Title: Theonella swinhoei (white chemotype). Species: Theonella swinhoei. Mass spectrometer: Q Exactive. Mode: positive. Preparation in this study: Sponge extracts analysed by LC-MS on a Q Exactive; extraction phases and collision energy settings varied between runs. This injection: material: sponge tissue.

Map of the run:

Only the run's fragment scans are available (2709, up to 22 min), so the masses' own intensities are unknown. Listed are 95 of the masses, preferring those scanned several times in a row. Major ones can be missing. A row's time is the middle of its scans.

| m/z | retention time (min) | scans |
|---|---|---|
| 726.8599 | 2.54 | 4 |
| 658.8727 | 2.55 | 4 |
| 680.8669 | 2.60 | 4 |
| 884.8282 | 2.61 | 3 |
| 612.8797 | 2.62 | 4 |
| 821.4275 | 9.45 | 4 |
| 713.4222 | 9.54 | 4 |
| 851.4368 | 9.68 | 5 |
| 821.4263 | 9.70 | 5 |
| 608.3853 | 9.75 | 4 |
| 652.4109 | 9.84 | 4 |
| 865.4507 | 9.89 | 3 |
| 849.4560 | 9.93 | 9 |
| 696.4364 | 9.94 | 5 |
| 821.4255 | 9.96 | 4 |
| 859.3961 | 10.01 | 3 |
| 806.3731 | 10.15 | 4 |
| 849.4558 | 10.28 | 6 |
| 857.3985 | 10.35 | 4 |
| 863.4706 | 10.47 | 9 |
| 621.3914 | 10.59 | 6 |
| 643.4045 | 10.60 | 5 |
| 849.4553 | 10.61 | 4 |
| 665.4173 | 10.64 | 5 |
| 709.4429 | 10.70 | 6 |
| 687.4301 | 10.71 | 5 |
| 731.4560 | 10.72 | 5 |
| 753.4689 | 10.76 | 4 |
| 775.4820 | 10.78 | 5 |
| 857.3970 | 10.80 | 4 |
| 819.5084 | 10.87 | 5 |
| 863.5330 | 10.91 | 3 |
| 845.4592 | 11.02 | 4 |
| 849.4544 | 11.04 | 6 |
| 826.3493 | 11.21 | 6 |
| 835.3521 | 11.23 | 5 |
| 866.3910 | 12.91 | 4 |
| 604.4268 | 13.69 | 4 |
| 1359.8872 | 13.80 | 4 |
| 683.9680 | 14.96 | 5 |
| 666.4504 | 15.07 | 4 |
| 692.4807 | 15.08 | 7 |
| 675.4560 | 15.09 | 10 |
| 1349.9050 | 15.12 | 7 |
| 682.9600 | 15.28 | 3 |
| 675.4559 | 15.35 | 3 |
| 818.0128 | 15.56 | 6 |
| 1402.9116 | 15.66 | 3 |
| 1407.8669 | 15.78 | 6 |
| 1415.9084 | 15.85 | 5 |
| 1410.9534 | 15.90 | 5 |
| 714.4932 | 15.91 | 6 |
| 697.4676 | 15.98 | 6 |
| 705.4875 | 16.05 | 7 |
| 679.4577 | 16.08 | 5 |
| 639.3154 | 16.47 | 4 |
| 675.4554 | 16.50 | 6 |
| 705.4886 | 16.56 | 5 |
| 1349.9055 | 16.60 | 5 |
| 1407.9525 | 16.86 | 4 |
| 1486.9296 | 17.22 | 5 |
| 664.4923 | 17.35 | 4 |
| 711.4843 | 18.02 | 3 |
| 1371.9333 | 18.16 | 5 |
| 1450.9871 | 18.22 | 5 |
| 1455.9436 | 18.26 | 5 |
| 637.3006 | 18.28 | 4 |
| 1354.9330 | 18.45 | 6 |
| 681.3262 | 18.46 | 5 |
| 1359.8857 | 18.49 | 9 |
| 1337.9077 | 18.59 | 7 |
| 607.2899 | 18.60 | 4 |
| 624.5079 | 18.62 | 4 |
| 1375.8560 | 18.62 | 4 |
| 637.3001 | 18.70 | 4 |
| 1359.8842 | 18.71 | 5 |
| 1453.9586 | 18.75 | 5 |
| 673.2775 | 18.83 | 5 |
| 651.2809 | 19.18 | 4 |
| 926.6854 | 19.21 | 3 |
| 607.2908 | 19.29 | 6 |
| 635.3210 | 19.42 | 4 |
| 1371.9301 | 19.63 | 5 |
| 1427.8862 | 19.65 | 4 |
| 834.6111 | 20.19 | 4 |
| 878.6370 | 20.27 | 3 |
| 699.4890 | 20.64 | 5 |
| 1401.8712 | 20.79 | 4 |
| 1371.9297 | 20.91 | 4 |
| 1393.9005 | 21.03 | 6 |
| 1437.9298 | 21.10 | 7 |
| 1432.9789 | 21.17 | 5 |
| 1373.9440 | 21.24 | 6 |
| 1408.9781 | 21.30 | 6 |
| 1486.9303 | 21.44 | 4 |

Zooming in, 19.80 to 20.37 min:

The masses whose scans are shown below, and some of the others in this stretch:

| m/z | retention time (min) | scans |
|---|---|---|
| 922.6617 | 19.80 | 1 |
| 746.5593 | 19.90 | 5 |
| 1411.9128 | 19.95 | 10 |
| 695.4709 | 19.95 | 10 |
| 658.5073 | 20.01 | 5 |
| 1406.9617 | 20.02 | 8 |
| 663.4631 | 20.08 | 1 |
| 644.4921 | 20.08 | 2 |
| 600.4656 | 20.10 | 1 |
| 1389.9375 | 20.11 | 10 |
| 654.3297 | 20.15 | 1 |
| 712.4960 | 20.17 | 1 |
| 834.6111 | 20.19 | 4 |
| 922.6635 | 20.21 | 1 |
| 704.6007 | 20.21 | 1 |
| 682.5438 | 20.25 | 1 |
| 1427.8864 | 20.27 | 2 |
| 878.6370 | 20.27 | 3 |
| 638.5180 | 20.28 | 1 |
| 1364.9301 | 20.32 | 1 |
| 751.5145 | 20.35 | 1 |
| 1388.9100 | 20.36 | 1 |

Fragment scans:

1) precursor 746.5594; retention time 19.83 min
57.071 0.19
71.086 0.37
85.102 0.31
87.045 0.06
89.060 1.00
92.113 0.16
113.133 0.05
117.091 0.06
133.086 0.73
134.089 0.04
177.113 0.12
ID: C37H80NO13+; most likely C37H76O13 as [M+NH4]+. No structure assigned. Confidence 0.96. Class: Organooxygen compounds.
Peak assignments: 57.071 = C4H9+ | 71.086 = C5H11+ | 85.102 = C6H13+ | 87.045 = C4H7O2+ | 89.060 = C4H9O2+ | 113.133 = C8H17+ | 117.091 = C6H13O2+ | 133.086 = C6H13O3+ | 177.113 = C8H17O4+

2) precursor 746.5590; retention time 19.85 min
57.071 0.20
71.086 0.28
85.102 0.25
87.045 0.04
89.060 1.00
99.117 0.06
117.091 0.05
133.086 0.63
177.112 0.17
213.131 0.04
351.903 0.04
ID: C37H80NO13+; most likely C37H76O13 as [M+NH4]+. No structure assigned. Confidence 0.97. Class: Organooxygen compounds.
Peak assignments: 57.071 = C4H9+ | 71.086 = C5H11+ | 85.102 = C6H13+ | 87.045 = C4H7O2+ | 89.060 = C4H9O2+ | 99.117 = C7H15+ | 117.091 = C6H13O2+ | 133.086 = C6H13O3+ | 177.112 = C8H17O4+

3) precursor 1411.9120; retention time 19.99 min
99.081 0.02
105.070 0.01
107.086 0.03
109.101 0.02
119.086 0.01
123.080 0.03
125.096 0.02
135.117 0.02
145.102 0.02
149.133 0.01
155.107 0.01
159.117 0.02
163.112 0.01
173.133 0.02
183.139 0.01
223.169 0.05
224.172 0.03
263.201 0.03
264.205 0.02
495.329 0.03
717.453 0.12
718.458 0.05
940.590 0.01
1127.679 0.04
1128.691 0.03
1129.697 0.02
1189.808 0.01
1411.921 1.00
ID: Best ion formula, uncertain: C78H132NaO20+. Another ion of the same compound would help confirm this. Confidence 0.79.
Peak assignments: 99.081 = C6H11O+ | 105.070 = C8H9+ | 107.086 = C8H11+ | 109.101 = C8H13+ | 119.086 = C9H11+ | 123.080 = C8H11O+ | 125.096 = C8H13O+ | 135.117 = C10H15+ | 145.102 = C11H13+ | 149.133 = C11H17+ | 155.107 = C9H15O2+ | 159.117 = C12H15+ | 163.112 = C11H15O+ | 173.133 = C13H17+ | 183.139 = C11H19O2+ | 223.169 = C14H23O2+ | 263.201 = C17H27O2+ | 495.329 = C35H43O2+ | 940.590 = C52H85NaO13+• | 1129.697 = C59H101O20+ | 1411.921 = precursor

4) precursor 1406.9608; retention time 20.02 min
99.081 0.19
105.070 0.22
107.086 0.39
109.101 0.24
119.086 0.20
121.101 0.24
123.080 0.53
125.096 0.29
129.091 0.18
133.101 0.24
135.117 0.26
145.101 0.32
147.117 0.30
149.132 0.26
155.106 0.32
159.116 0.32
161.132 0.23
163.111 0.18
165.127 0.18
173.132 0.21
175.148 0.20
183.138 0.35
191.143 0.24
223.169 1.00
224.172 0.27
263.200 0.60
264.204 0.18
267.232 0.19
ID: Best ion formula, uncertain: C78H136NO20+. A better scan would help confirm this. Confidence 0.81.
Peak assignments: 99.081 = C6H11O+ | 105.070 = C8H9+ | 107.086 = C8H11+ | 109.101 = C8H13+ | 119.086 = C9H11+ | 121.101 = C9H13+ | 123.080 = C8H11O+ | 125.096 = C8H13O+ | 129.091 = C7H13O2+ | 133.101 = C10H13+ | 135.117 = C10H15+ | 145.101 = C11H13+ | 147.117 = C11H15+ | 149.132 = C11H17+ | 155.106 = C9H15O2+ | 159.116 = C12H15+ | 161.132 = C12H17+ | 165.127 = C11H17O+ | 173.132 = C13H17+ | 175.148 = C13H19+ | 183.138 = C11H19O2+

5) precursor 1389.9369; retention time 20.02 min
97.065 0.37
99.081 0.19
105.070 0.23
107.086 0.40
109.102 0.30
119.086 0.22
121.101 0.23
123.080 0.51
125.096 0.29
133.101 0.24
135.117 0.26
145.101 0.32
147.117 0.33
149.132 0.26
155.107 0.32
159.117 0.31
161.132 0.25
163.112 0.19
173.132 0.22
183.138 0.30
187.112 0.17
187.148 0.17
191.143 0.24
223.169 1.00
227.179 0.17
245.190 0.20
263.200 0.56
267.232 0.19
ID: Best ion formula, uncertain: C78H133O20+. Confidence 0.81.
Peak assignments: 97.065 = C6H9O+ | 99.081 = C6H11O+ | 105.070 = C8H9+ | 107.086 = C8H11+ | 109.102 = C8H13+ | 119.086 = C9H11+ | 121.101 = C9H13+ | 123.080 = C8H11O+ | 125.096 = C8H13O+ | 133.101 = C10H13+ | 135.117 = C10H15+ | 145.101 = C11H13+ | 147.117 = C11H15+ | 149.132 = C11H17+ | 155.107 = C9H15O2+ | 159.117 = C12H15+ | 161.132 = C12H17+ | 163.112 = C11H15O+ | 173.132 = C13H17+ | 187.112 = C13H15O+ | 187.148 = C14H19+ | 191.143 = C13H19O+ | 245.190 = C17H25O+

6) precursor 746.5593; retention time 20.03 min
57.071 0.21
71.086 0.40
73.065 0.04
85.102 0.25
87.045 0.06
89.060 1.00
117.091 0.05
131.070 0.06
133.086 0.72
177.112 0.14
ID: C37H80NO13+; most likely C37H76O13 as [M+NH4]+. No structure assigned. Confidence 0.97. Class: Organooxygen compounds.
Peak assignments: 57.071 = C4H9+ | 71.086 = C5H11+ | 73.065 = C4H9O+ | 85.102 = C6H13+ | 87.045 = C4H7O2+ | 89.060 = C4H9O2+ | 117.091 = C6H13O2+ | 131.070 = C6H11O3+ | 133.086 = C6H13O3+ | 177.112 = C8H17O4+

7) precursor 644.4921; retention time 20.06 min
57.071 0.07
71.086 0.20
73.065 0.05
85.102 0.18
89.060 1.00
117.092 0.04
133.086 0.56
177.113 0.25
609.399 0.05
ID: [M+NH4]+ of C32H66O11; a weak lead is CCCCCCCCCCCCOCCOCCOCCOCCOCCOCCOCCOCCOCCOCCO or something close to it. Confidence 0.52. Class: Organooxygen compounds.
Peak assignments: 57.071 = C4H9+ | 71.086 = C5H11+ | 73.065 = C4H9O+ | 85.102 = C6H13+ | 89.060 = C4H9O2+ | 117.092 = C6H13O2+ | 133.086 = C6H13O3+ | 177.113 = C8H17O4+

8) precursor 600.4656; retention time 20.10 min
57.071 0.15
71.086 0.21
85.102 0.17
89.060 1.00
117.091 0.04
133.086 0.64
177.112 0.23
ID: Polidocanol, C30H62O10, [M+NH4]+, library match (level 2). SMILES CCCCCCCCCCCCOCCOCCOCCOCCOCCOCCOCCOCCOCCO Chain isomers are possible.
Peak assignments: 57.071 = C4H9+ | 71.086 = C5H11+ | 85.102 = C6H13+ | 89.060 = C4H9O2+ | 117.091 = C6H13O2+ | 133.086 = C6H13O3+ | 177.112 = C8H17O4+

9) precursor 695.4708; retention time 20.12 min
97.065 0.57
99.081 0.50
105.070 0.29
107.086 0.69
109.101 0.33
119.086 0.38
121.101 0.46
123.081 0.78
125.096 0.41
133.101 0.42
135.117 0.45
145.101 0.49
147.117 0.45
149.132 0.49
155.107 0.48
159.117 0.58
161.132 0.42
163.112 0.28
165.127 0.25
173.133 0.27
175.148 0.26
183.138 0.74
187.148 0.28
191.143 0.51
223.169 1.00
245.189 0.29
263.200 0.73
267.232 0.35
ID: Best ion formula, uncertain: C39H67O10+. Another ion of the same compound would help confirm this. Confidence 0.51.
Peak assignments: 97.065 = C6H9O+ | 99.081 = C6H11O+ | 105.070 = C8H9+ | 107.086 = C8H11+ | 109.101 = C8H13+ | 119.086 = C9H11+ | 121.101 = C9H13+ | 123.081 = C8H11O+ | 125.096 = C8H13O+ | 133.101 = C10H13+ | 135.117 = C10H15+ | 145.101 = C11H13+ | 147.117 = C11H15+ | 149.132 = C11H17+ | 155.107 = C9H15O2+ | 159.117 = C12H15+ | 161.132 = C12H17+ | 163.112 = C11H15O+ | 165.127 = C11H17O+ | 173.133 = C13H17+ | 175.148 = C13H19+ | 183.138 = C11H19O2+ | 191.143 = C13H19O+ | 267.232 = C17H31O2+

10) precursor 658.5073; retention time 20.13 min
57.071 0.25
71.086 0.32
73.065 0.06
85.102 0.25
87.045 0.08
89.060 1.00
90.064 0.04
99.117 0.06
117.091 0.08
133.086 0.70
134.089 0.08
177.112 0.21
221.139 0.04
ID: [M+NH4]+ of C33H68O11; a weak lead is C13-Alcohol-10-ethoxylate, CCCCCCCCCCCCCOCCOCCOCCOCCOCCOCCOCCOCCOCCOCCO or something close to it. Confidence 0.52.
Peak assignments: 57.071 = C4H9+ | 71.086 = C5H11+ | 73.065 = C4H9O+ | 85.102 = C6H13+ | 87.045 = C4H7O2+ | 89.060 = C4H9O2+ | 99.117 = C7H15+ | 117.091 = C6H13O2+ | 133.086 = C6H13O3+ | 177.112 = C8H17O4+ | 221.139 = C10H21O5+
Ranked candidates for C33H68O11 [M+NH4]+: C13-Alcohol-10-ethoxylate, CCCCCCCCCCCCCOCCOCCOCCOCCOCCOCCOCCOCCOCCOCCO, p=0.38 | CC(C)CCCCCCCCCCOCCOCCOCCOCCOCCOCCOCCOCCOCCOCCO, p=0.04 | none of these, p=0.58

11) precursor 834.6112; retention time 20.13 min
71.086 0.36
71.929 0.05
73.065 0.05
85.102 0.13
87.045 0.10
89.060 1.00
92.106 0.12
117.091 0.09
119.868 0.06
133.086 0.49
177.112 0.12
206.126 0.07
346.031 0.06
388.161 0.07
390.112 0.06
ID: C41H88NO15+; most likely C41H84O15 as [M+NH4]+. No structure assigned. Confidence 0.79. Class: Organooxygen compounds.
Peak assignments: 71.086 = C5H11+ | 73.065 = C4H9O+ | 85.102 = C6H13+ | 87.045 = C4H7O2+ | 89.060 = C4H9O2+ | 117.091 = C6H13O2+ | 133.086 = C6H13O3+ | 177.112 = C8H17O4+ | 388.161 = C17H26NO9+
Ranked candidates for C41H84O15 [M+NH4]+: CCCCCCCCCCCCCOCCOCCOCCOCCOCCOCCOCCOCCOCCOCCOCCOCCOCCOCCO, p=0.28 | CC(C)CCCCCCCCCCOCCOCCOCCOCCOCCOCCOCCOCCOCCOCCOCCOCCOCCOCCO, p=0.06 | none of these, p=0.66

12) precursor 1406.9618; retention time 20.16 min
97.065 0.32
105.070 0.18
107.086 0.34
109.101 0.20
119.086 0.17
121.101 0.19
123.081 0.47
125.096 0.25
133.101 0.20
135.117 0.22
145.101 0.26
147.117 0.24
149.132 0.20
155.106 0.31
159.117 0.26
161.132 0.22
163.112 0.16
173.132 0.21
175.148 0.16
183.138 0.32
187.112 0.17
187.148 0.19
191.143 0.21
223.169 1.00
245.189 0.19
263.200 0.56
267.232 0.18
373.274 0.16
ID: Best ion formula, uncertain: C78H136NO20+. Confidence 0.83.
Peak assignments: 97.065 = C6H9O+ | 105.070 = C8H9+ | 107.086 = C8H11+ | 109.101 = C8H13+ | 119.086 = C9H11+ | 121.101 = C9H13+ | 123.081 = C8H11O+ | 125.096 = C8H13O+ | 133.101 = C10H13+ | 135.117 = C10H15+ | 145.101 = C11H13+ | 147.117 = C11H15+ | 149.132 = C11H17+ | 155.106 = C9H15O2+ | 159.117 = C12H15+ | 161.132 = C12H17+ | 163.112 = C11H15O+ | 173.132 = C13H17+ | 175.148 = C13H19+ | 183.138 = C11H19O2+ | 187.112 = C13H15O+ | 267.232 = C17H31O2+ | 373.274 = C24H37O3+

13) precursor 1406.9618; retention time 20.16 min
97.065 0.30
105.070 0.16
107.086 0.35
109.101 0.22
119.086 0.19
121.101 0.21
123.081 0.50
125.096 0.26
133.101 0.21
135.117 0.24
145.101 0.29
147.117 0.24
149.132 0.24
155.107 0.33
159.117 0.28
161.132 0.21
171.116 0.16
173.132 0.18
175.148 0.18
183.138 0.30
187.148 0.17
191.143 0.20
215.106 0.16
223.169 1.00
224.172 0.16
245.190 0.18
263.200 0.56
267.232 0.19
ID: Best ion formula, uncertain: C78H136NO20+. Confidence 0.51.
Peak assignments: 97.065 = C6H9O+ | 105.070 = C8H9+ | 107.086 = C8H11+ | 109.101 = C8H13+ | 119.086 = C9H11+ | 121.101 = C9H13+ | 123.081 = C8H11O+ | 125.096 = C8H13O+ | 133.101 = C10H13+ | 135.117 = C10H15+ | 145.101 = C11H13+ | 147.117 = C11H15+ | 149.132 = C11H17+ | 155.107 = C9H15O2+ | 159.117 = C12H15+ | 161.132 = C12H17+ | 173.132 = C13H17+ | 175.148 = C13H19+ | 183.138 = C11H19O2+ | 267.232 = C17H31O2+

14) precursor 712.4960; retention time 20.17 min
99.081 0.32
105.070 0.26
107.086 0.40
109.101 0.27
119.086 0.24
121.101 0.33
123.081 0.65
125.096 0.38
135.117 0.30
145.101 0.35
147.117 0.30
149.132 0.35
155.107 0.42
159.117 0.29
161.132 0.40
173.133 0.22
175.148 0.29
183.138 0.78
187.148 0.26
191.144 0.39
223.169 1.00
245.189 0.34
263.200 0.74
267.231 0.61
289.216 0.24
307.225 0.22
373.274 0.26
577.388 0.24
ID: C39H70NO10+; most likely C39H66O10 as [M+NH4]+. No structure assigned. Confidence 0.81.
Peak assignments: 99.081 = C6H11O+ | 105.070 = C8H9+ | 107.086 = C8H11+ | 109.101 = C8H13+ | 119.086 = C9H11+ | 121.101 = C9H13+ | 123.081 = C8H11O+ | 125.096 = C8H13O+ | 135.117 = C10H15+ | 145.101 = C11H13+ | 147.117 = C11H15+ | 149.132 = C11H17+ | 155.107 = C9H15O2+ | 159.117 = C12H15+ | 173.133 = C13H17+ | 175.148 = C13H19+ | 183.138 = C11H19O2+ | 187.148 = C14H19+ | 191.144 = C13H19O+ | 223.169 = C14H23O2+ | 289.216 = C19H29O2+ | 373.274 = C24H37O3+
Ranked candidates for C39H66O10 [M+NH4]+: COC1CC(CC2CCC(C)C(C(C)C(=O)O)O2)OC2(OC(C)(C3CCC(C)(C4OC(C5OC(O)C(C)CC5C)CC4C)O3)CC2C)C1C, p=0.09 | COC1CC(C)OC(CCC(C)C(O)C(C)C2OC(=O)C=CC(C)=CCC(O)CC3C=CCC(CC(OC)C(C)C(O)CC(O)C2C)O3)C1, p=0.06 | none of these, p=0.85

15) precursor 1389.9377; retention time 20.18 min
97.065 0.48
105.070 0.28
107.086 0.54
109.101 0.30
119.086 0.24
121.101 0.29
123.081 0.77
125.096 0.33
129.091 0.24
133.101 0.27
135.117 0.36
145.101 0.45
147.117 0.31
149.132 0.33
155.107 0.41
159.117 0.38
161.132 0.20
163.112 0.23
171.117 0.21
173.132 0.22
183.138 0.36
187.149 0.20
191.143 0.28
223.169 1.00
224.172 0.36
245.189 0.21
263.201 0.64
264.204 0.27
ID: Best ion formula, uncertain: C78H133O20+. Confidence 0.81.
Peak assignments: 97.065 = C6H9O+ | 105.070 = C8H9+ | 107.086 = C8H11+ | 109.101 = C8H13+ | 119.086 = C9H11+ | 121.101 = C9H13+ | 123.081 = C8H11O+ | 125.096 = C8H13O+ | 129.091 = C7H13O2+ | 133.101 = C10H13+ | 135.117 = C10H15+ | 145.101 = C11H13+ | 147.117 = C11H15+ | 149.132 = C11H17+ | 155.107 = C9H15O2+ | 159.117 = C12H15+ | 161.132 = C12H17+ | 163.112 = C11H15O+ | 171.117 = C13H15+ | 173.132 = C13H17+ | 183.138 = C11H19O2+ | 187.149 = C14H19+ | 191.143 = C13H19O+ | 263.201 = C17H27O2+

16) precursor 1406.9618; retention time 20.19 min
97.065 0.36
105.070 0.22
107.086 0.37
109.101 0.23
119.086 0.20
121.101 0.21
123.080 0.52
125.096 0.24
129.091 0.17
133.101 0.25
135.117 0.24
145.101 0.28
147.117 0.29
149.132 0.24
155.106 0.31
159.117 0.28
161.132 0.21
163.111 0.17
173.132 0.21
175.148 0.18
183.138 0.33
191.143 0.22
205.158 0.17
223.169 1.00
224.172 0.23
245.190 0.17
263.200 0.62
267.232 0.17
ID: Best ion formula, uncertain: C78H136NO20+. Confidence 0.51.
Peak assignments: 97.065 = C6H9O+ | 105.070 = C8H9+ | 107.086 = C8H11+ | 109.101 = C8H13+ | 119.086 = C9H11+ | 121.101 = C9H13+ | 123.080 = C8H11O+ | 125.096 = C8H13O+ | 129.091 = C7H13O2+ | 133.101 = C10H13+ | 135.117 = C10H15+ | 145.101 = C11H13+ | 147.117 = C11H15+ | 149.132 = C11H17+ | 155.106 = C9H15O2+ | 159.117 = C12H15+ | 161.132 = C12H17+ | 163.111 = C11H15O+ | 173.132 = C13H17+ | 175.148 = C13H19+ | 245.190 = C17H25O+ | 267.232 = C17H31O2+

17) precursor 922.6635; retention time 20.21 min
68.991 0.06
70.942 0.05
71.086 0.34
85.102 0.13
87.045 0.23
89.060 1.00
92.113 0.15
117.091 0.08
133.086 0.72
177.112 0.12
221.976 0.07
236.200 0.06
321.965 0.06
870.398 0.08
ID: C45H96NO17+; most likely C45H92O17 as [M+NH4]+. No structure assigned. Confidence 0.84. Class: Organooxygen compounds.
Peak assignments: 71.086 = C5H11+ | 85.102 = C6H13+ | 87.045 = C4H7O2+ | 89.060 = C4H9O2+ | 117.091 = C6H13O2+ | 133.086 = C6H13O3+ | 177.112 = C8H17O4+
Ranked candidates for C45H92O17 [M+NH4]+: CCCCCCCCCCCCCOCCOCCOCCOCCOCCOCCOCCOCCOCCOCCOCCOCCOCCOCCOCCOCCO, p=0.41 | CC(C)CCCCCCCCCCOCCOCCOCCOCCOCCOCCOCCOCCOCCOCCOCCOCCOCCOCCOCCOCCO, p=0.03 | none of these, p=0.56

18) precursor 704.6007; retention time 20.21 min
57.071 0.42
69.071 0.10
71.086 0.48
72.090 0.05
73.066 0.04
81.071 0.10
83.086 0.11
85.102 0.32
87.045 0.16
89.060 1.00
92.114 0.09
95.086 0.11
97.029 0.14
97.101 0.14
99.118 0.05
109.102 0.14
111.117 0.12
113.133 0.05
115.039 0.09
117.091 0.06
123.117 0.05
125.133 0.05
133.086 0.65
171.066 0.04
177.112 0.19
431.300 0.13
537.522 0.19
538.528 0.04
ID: C40H82NO8+; most likely C40H78O8 as [M+NH4]+. No structure assigned. Confidence 0.78.
Peak assignments: 57.071 = C4H9+ | 69.071 = C5H9+ | 71.086 = C5H11+ | 73.066 = C4H9O+ | 81.071 = C6H9+ | 83.086 = C6H11+ | 85.102 = C6H13+ | 87.045 = C4H7O2+ | 95.086 = C7H11+ | 97.029 = C5H5O2+ | 97.101 = C7H13+ | 99.118 = C7H15+ | 109.102 = C8H13+ | 111.117 = C8H15+ | 113.133 = C8H17+ | 115.039 = C5H7O3+ | 117.091 = C6H13O2+ | 123.117 = C9H15+ | 125.133 = C9H17+ | 171.066 = C8H11O4+

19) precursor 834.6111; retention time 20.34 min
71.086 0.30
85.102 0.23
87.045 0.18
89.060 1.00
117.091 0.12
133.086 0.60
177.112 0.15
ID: [M+NH4]+ of C41H84O15; a weak lead is CCCCCCCCCCCCCOCCOCCOCCOCCOCCOCCOCCOCCOCCOCCOCCOCCOCCOCCO or something close to it. Confidence 0.51. Class: Organooxygen compounds.
Peak assignments: 71.086 = C5H11+ | 85.102 = C6H13+ | 87.045 = C4H7O2+ | 89.060 = C4H9O2+ | 117.091 = C6H13O2+ | 133.086 = C6H13O3+ | 177.112 = C8H17O4+
Ranked candidates for C41H84O15 [M+NH4]+: CCCCCCCCCCCCCOCCOCCOCCOCCOCCOCCOCCOCCOCCOCCOCCOCCOCCOCCO, p=0.37 | CC(C)CCCCCCCCCCOCCOCCOCCOCCOCCOCCOCCOCCOCCOCCOCCOCCOCCOCCO, p=0.05 | none of these, p=0.58

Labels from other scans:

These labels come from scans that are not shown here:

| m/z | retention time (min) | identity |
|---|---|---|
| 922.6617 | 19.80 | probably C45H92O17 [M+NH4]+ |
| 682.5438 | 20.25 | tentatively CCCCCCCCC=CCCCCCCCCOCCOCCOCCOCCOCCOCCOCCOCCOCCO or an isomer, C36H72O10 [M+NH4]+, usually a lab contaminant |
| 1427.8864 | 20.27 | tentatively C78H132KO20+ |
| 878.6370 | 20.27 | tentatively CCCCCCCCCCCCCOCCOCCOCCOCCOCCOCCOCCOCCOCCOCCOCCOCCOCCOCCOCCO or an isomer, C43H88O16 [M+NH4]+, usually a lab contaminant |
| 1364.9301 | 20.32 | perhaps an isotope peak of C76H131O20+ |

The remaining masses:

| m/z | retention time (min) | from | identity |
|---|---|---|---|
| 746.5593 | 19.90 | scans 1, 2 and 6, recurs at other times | probably C37H76O13 [M+NH4]+ (perhaps background, or a peak's tail) |
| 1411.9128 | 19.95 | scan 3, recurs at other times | tentatively C78H132NaO20+ (perhaps background, or a peak's tail) |
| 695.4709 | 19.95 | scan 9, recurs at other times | tentatively C39H67O10+ (perhaps background, or a peak's tail) |
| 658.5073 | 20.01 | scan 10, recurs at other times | tentatively C13-Alcohol-10-ethoxylate or an isomer, C33H68O11 [M+NH4]+, usually a lab contaminant (perhaps background, or a peak's tail) |
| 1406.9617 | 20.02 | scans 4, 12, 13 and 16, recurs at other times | tentatively C78H136NO20+ (perhaps background, or a peak's tail) |
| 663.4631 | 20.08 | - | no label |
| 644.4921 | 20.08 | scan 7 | tentatively CCCCCCCCCCCCOCCOCCOCCOCCOCCOCCOCCOCCOCCOCCO or an isomer, C32H66O11 [M+NH4]+, usually a lab contaminant |
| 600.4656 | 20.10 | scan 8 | putatively Polidocanol or an isomer, C30H62O10 [M+NH4]+, usually a lab contaminant |
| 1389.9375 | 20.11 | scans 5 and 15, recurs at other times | tentatively C78H133O20+ (perhaps background, or a peak's tail) |
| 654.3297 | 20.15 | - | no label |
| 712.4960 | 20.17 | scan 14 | probably C39H66O10 [M+NH4]+ |
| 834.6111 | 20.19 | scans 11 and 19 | tentatively CCCCCCCCCCCCCOCCOCCOCCOCCOCCOCCOCCOCCOCCOCCOCCOCCOCCOCCO or an isomer, C41H84O15 [M+NH4]+, usually a lab contaminant |
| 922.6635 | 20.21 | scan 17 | probably C45H92O17 [M+NH4]+ |
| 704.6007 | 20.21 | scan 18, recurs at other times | probably C40H78O8 [M+NH4]+ (perhaps background, or a peak's tail) |
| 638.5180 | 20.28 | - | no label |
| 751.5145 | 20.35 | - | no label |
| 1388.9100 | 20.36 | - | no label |